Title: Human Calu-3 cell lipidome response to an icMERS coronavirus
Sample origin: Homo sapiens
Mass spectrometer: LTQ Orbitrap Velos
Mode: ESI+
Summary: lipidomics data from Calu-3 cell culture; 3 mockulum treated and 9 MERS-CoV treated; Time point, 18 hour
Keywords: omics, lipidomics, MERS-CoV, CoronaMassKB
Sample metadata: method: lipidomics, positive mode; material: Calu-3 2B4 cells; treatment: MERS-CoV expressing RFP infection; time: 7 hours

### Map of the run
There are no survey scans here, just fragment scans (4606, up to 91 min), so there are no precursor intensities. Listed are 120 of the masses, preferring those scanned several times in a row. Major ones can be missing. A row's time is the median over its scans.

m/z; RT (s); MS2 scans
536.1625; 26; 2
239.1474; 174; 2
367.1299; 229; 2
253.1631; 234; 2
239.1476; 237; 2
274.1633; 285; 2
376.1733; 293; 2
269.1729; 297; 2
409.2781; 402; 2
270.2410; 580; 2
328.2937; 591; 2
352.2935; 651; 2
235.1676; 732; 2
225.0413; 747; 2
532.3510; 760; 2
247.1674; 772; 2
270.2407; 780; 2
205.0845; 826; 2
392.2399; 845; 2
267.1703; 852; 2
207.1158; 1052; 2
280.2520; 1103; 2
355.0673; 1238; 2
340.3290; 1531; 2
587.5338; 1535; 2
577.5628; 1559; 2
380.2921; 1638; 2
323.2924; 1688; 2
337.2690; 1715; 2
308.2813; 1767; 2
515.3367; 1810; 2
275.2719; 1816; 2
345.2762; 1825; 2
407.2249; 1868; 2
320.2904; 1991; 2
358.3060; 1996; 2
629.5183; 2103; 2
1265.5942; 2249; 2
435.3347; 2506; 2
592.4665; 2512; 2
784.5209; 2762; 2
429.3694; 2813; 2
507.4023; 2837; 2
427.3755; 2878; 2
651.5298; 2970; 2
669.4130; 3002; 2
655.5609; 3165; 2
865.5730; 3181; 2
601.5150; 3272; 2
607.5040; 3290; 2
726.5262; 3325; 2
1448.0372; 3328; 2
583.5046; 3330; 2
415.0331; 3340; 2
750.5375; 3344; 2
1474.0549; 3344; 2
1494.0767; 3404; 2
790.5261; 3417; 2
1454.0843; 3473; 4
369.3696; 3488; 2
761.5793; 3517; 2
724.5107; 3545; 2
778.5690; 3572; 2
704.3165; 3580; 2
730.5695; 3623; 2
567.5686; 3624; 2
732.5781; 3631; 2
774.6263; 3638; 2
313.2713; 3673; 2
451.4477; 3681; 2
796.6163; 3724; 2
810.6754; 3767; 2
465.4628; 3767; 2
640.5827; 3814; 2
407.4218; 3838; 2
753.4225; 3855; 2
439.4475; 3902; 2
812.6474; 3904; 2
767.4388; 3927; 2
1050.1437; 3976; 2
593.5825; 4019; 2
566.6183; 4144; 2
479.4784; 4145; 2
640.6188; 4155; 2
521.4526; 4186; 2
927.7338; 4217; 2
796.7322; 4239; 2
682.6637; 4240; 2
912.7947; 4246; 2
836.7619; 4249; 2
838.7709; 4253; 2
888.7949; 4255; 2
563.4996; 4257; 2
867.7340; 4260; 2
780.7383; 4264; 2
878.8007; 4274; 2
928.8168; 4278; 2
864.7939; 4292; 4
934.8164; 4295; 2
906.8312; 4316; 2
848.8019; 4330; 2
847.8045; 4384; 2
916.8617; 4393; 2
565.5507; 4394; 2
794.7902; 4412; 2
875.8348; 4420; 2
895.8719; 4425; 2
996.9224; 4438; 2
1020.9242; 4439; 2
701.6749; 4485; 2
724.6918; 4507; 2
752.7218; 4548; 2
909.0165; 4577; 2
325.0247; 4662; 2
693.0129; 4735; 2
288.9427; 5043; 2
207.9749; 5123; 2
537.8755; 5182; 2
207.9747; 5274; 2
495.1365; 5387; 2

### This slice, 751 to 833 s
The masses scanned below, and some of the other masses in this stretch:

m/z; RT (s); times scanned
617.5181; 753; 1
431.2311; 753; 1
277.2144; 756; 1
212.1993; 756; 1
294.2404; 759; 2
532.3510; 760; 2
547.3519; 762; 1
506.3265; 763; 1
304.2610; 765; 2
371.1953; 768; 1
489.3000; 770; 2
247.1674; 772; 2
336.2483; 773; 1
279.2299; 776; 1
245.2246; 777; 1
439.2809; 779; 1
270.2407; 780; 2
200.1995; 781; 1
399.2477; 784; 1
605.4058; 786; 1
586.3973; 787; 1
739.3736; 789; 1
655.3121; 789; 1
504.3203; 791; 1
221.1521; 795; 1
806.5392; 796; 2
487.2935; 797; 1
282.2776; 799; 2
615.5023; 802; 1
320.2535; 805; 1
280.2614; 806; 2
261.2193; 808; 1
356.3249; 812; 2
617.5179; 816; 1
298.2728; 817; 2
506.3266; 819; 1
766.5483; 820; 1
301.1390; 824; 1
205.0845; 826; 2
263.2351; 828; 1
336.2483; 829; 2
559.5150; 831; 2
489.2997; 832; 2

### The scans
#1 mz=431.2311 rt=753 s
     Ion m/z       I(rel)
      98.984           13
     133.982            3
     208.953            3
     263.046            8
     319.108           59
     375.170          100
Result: Neutral losses: C4H8 to 375.170. Tentative formulas, best first: C25H36O4P+ 0.47. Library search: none.

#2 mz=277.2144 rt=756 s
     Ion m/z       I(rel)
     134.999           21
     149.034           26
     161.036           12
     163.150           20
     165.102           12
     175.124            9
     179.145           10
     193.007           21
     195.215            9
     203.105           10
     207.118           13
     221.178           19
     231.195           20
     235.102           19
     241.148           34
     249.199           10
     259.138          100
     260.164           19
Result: Ion formula probably C18H29O2+. This scan alone may not settle the call. Much of the strong signal is not assigned to this ion.

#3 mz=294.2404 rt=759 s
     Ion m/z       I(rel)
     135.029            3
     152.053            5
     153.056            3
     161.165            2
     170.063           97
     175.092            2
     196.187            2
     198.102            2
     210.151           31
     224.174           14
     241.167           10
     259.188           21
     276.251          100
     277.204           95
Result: Composition C18H32NO2+; not identified further. This scan alone may not settle the call. Much of the strong signal is not assigned to this ion.

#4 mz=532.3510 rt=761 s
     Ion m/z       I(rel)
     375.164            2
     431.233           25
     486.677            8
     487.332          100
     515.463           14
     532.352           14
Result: Neutral losses: CH3NO to 487.332. Tentative formulas, best first: C31H51NO4P+ 0.11. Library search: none.

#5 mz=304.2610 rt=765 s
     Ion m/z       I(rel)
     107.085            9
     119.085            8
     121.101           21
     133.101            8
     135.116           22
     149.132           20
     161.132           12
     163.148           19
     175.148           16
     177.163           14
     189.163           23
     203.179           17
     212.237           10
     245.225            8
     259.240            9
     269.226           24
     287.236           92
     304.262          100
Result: Ion C20H34NO+, likely [M+H]+ of C20H33NO; structure open. (p = 0.96). Class: Fatty Acyls.
Peaks: 107.085 C8H11+; 119.085 C9H11+; 121.101 C9H13+; 133.101 C10H13+; 135.116 C10H15+; 149.132 C11H17+; 161.132 C12H17+; 163.148 C12H19+; 175.148 C13H19+; 177.163 C13H21+; 189.163 C14H21+; 203.179 C15H23+; 212.237 C14H30N+; 245.225 C18H29+; 259.240 C19H31+; 269.226 C20H29+; 287.236 C20H31O+; 304.262 C20H34NO+ (precursor)

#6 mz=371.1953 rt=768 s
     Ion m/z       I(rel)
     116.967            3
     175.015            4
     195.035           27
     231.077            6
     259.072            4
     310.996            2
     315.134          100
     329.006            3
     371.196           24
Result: Neutral losses: C4H8 to 315.134. Tentative formulas, best first: C19H32O5P+ 0.34. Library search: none.

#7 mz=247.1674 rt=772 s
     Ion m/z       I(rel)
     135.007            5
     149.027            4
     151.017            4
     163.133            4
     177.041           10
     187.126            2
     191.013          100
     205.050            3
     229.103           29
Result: Composition C16H23O2+; not identified further. This scan alone may not settle the call. Much of the strong signal is not assigned to this ion.

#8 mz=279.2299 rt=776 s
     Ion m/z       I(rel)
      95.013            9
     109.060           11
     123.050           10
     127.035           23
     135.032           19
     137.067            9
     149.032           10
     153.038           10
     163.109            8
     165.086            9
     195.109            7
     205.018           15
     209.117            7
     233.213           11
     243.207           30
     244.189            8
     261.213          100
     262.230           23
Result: Ion formula probably C18H31O2+. Much of the strong signal is not assigned to this ion.

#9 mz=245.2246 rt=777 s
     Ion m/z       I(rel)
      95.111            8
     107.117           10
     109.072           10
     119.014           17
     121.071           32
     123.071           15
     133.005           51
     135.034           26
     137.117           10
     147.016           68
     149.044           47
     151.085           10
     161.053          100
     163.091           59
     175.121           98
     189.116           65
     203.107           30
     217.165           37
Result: Composition C18H29+; not identified further. This scan alone may not settle the call. Much of the strong signal is not assigned to this ion.

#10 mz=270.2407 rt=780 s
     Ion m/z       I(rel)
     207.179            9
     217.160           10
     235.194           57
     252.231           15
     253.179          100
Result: Composition C16H32NO2+; not identified further. Much of the strong signal is not assigned to this ion.

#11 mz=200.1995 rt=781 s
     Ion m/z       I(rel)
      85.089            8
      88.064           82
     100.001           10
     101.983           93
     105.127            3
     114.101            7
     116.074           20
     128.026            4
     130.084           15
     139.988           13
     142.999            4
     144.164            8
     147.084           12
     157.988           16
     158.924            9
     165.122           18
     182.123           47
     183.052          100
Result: Ion formula probably C12H26NO+. Much of the strong signal is not assigned to this ion.

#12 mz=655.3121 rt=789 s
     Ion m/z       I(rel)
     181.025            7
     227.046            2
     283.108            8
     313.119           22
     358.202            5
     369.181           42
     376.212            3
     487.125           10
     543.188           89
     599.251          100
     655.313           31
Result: Neutral losses: C4H8 to 599.251. Tentative formulas, best first: C40H44N2NaO5+ 0.20. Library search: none.

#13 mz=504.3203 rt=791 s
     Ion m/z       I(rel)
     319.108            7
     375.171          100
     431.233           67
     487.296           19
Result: Ion formula probably C29H47NO4P+. (p = 0.59).
Peaks: 319.108 C17H20O4P+; 375.171 C21H28O4P+; 431.233 C25H36O4P+; 487.296 C29H44O4P+
Possible structures for C29H43O4P [M+NH4]+ (probability): CC(C)(C)c1cc2c(c(C(C)(C)C)c1)OP(=O)(O)Oc1c(cc(C(C)(C)C)cc1C(C)(C)C)C2 47%; none of these 53%

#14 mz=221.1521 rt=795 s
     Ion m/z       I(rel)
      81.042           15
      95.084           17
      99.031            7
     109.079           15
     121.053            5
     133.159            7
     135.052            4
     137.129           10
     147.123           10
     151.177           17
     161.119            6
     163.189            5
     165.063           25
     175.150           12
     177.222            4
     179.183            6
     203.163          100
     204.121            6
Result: Composition C14H21O2+; not identified further. This scan alone may not settle the call. Much of the strong signal is not assigned to this ion.

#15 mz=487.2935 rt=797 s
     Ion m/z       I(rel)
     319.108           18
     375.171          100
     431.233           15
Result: Tentatively CC(C)(C)c1cc2c(c(C(C)(C)C)c1)OP(=O)(O)Oc1c(cc(C(C)(C)C)cc1C(C)(C)C)C2 (C29H43O4P, [M+H]+). (p = 0.54).
Peaks: 319.108 C17H20O4P+; 375.171 C21H28O4P+; 431.233 C25H36O4P+
Possible structures for C29H43O4P [M+H]+ (probability): CC(C)(C)c1cc2c(c(C(C)(C)C)c1)OP(=O)(O)Oc1c(cc(C(C)(C)C)cc1C(C)(C)C)C2 54%; CC(C)(C)c1ccc2c(C(C)(C)C)c1Cc1c(C(C)(C)C)ccc(c1C(C)(C)C)OP(=O)(O)O2 4%; COP1(=O)Oc2c(cc(C(C)(C)C)cc2C(C)(C)C)-c2cc(C(C)(C)C)cc(C(C)(C)C)c2O1 4%; CC(C)(C)c1cc2c(c(C(C)(C)C)c1)Cc1c(cc(C(C)(C)C)cc1C(C)(C)C)OP(=O)(O)O2 4%; none of these 34%

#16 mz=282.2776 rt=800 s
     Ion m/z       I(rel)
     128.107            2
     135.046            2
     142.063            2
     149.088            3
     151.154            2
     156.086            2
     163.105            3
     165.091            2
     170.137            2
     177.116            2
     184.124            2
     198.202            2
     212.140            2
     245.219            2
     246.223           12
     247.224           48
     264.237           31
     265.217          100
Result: Ion formula probably C18H36NO+. This scan alone may not settle the call. Much of the strong signal is not assigned to this ion.

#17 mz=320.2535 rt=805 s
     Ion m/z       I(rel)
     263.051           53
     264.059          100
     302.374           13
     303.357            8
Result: Ion formula probably C18H35NNaO2+. Another ion of the same compound would help confirm this.

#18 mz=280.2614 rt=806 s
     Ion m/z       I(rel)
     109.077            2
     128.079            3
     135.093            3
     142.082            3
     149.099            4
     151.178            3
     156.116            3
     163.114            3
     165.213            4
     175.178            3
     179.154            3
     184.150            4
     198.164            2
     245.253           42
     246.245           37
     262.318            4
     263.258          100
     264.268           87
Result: Ion formula probably C18H34NO+.

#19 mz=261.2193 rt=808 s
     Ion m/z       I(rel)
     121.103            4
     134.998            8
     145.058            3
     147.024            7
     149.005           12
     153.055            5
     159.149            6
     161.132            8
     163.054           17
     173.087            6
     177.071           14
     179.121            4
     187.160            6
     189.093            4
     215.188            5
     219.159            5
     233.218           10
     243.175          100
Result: Composition C18H29O+; not identified further. This scan alone may not settle the call. Much of the strong signal is not assigned to this ion.

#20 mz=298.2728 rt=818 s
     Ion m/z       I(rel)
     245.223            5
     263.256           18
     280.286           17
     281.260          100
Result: Ion formula probably C18H36NO2+. This scan alone may not settle the call. Much of the strong signal is not assigned to this ion.

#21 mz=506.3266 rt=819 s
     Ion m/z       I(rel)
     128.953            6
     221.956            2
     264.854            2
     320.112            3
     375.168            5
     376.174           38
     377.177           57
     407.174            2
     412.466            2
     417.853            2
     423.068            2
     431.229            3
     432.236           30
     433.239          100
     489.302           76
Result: Neutral losses: NH3 to 489.302. Tentative formulas, best first: C29H48NO4S+ 0.69; C23H49NNaO9+ 0.16; C32H45ClN3+ 0.13. Assuming C29H48NO4S+: peaks explained: 489.302 C29H45O4S+, 433.239 C25H37O4S+, 377.177 C21H29O4S+. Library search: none.

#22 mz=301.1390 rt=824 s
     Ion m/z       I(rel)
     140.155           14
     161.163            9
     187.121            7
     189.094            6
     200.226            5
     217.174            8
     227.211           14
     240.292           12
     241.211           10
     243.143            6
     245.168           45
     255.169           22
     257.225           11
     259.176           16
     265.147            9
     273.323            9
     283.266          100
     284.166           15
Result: Ion formula probably C16H22NaO4+. This scan alone may not settle the call.

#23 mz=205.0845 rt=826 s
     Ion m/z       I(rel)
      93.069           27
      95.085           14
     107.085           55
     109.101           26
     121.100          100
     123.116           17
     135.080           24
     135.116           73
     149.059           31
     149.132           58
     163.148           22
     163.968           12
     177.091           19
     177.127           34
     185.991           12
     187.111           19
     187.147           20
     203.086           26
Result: Ion formula probably C12H13O3+.

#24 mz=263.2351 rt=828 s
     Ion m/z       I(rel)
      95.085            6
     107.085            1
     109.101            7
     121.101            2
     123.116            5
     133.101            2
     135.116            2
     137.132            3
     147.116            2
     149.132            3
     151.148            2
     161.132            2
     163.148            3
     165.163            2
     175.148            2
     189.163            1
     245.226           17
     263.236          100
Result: Likely the lipid FA 18:2 (C18H32O2, [M+H-H2O]+). (p = 0.72).
Peaks: 95.085 C7H11+; 107.085 C8H11+; 109.101 C8H13+; 121.101 C9H13+; 123.116 C9H15+; 133.101 C10H13+; 135.116 C10H15+; 137.132 C10H17+; 147.116 C11H15+; 149.132 C11H17+; 151.148 C11H19+; 161.132 C12H17+; 163.148 C12H19+; 165.163 C12H21+; 175.148 C13H19+; 189.163 C14H21+; 245.226 C18H29+; 263.236 C18H31O+ (precursor)

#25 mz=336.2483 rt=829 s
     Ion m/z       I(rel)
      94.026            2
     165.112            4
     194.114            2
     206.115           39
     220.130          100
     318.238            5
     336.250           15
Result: Tentative formulas, best first: C18H35NNaO3+ 0.11. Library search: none.

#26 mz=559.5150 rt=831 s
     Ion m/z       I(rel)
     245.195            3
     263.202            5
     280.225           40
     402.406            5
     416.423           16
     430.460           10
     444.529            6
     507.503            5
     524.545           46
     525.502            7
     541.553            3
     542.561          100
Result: Ion formula probably C36H67N2O2+. This scan alone may not settle the call. Much of the strong signal is not assigned to this ion.

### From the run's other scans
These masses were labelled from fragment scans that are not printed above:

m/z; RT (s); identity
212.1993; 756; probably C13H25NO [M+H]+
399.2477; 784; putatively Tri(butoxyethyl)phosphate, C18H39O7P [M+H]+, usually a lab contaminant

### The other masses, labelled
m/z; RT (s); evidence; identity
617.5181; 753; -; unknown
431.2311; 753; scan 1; unknown
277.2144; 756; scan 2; tentatively C18H29O2+ (the spectrum may be mixed)
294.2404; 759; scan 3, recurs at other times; probably C18H32NO2+ (the spectrum may be mixed) (perhaps background, or a peak's tail)
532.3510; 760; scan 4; unknown
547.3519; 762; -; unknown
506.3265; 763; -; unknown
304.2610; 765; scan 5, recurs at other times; probably C20H33NO [M+H]+ (perhaps background, or a peak's tail)
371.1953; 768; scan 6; unknown
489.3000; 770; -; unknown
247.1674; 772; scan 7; probably C16H23O2+ (the spectrum may be mixed)
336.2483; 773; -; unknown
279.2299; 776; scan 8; tentatively C18H31O2+ (the spectrum may be mixed)
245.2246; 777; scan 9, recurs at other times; probably C18H29+ (the spectrum may be mixed) (perhaps background, or a peak's tail)
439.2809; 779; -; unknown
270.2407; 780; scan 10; probably C16H32NO2+ (the spectrum may be mixed)
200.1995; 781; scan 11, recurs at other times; tentatively C12H26NO+ (the spectrum may be mixed) (perhaps background, or a peak's tail)
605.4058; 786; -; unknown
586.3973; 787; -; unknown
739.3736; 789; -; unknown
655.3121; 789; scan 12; unknown
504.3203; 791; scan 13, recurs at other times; tentatively C29H47NO4P+ (perhaps background, or a peak's tail)
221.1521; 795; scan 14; probably C14H21O2+ (the spectrum may be mixed)
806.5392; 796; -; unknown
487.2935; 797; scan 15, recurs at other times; tentatively CC(C)(C)c1cc2c(c(C(C)(C)C)c1)OP(=O)(O)Oc1c(cc(C(C)(C)C)cc1C(C)(C)C)C2, C29H43O4P [M+H]+, usually a lab contaminant (perhaps background, or a peak's tail)
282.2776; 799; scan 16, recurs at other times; tentatively C18H36NO+ (the spectrum may be mixed) (perhaps background, or a peak's tail)
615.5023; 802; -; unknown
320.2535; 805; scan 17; tentatively C18H35NNaO2+
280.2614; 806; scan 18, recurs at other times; tentatively C18H34NO+ (perhaps background, or a peak's tail)
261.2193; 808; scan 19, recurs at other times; probably C18H29O+ (the spectrum may be mixed) (perhaps background, or a peak's tail)
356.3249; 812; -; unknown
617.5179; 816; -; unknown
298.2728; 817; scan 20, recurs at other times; tentatively C18H36NO2+ (the spectrum may be mixed) (perhaps background, or a peak's tail)
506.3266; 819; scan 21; unknown
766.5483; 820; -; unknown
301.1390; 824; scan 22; tentatively C16H22NaO4+
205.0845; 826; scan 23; tentatively C12H13O3+
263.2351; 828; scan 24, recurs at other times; likely FA 18:2, C18H32O2 [M+H-H2O]+ (perhaps background, or a peak's tail)
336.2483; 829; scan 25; unknown
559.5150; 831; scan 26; tentatively C36H67N2O2+ (the spectrum may be mixed)
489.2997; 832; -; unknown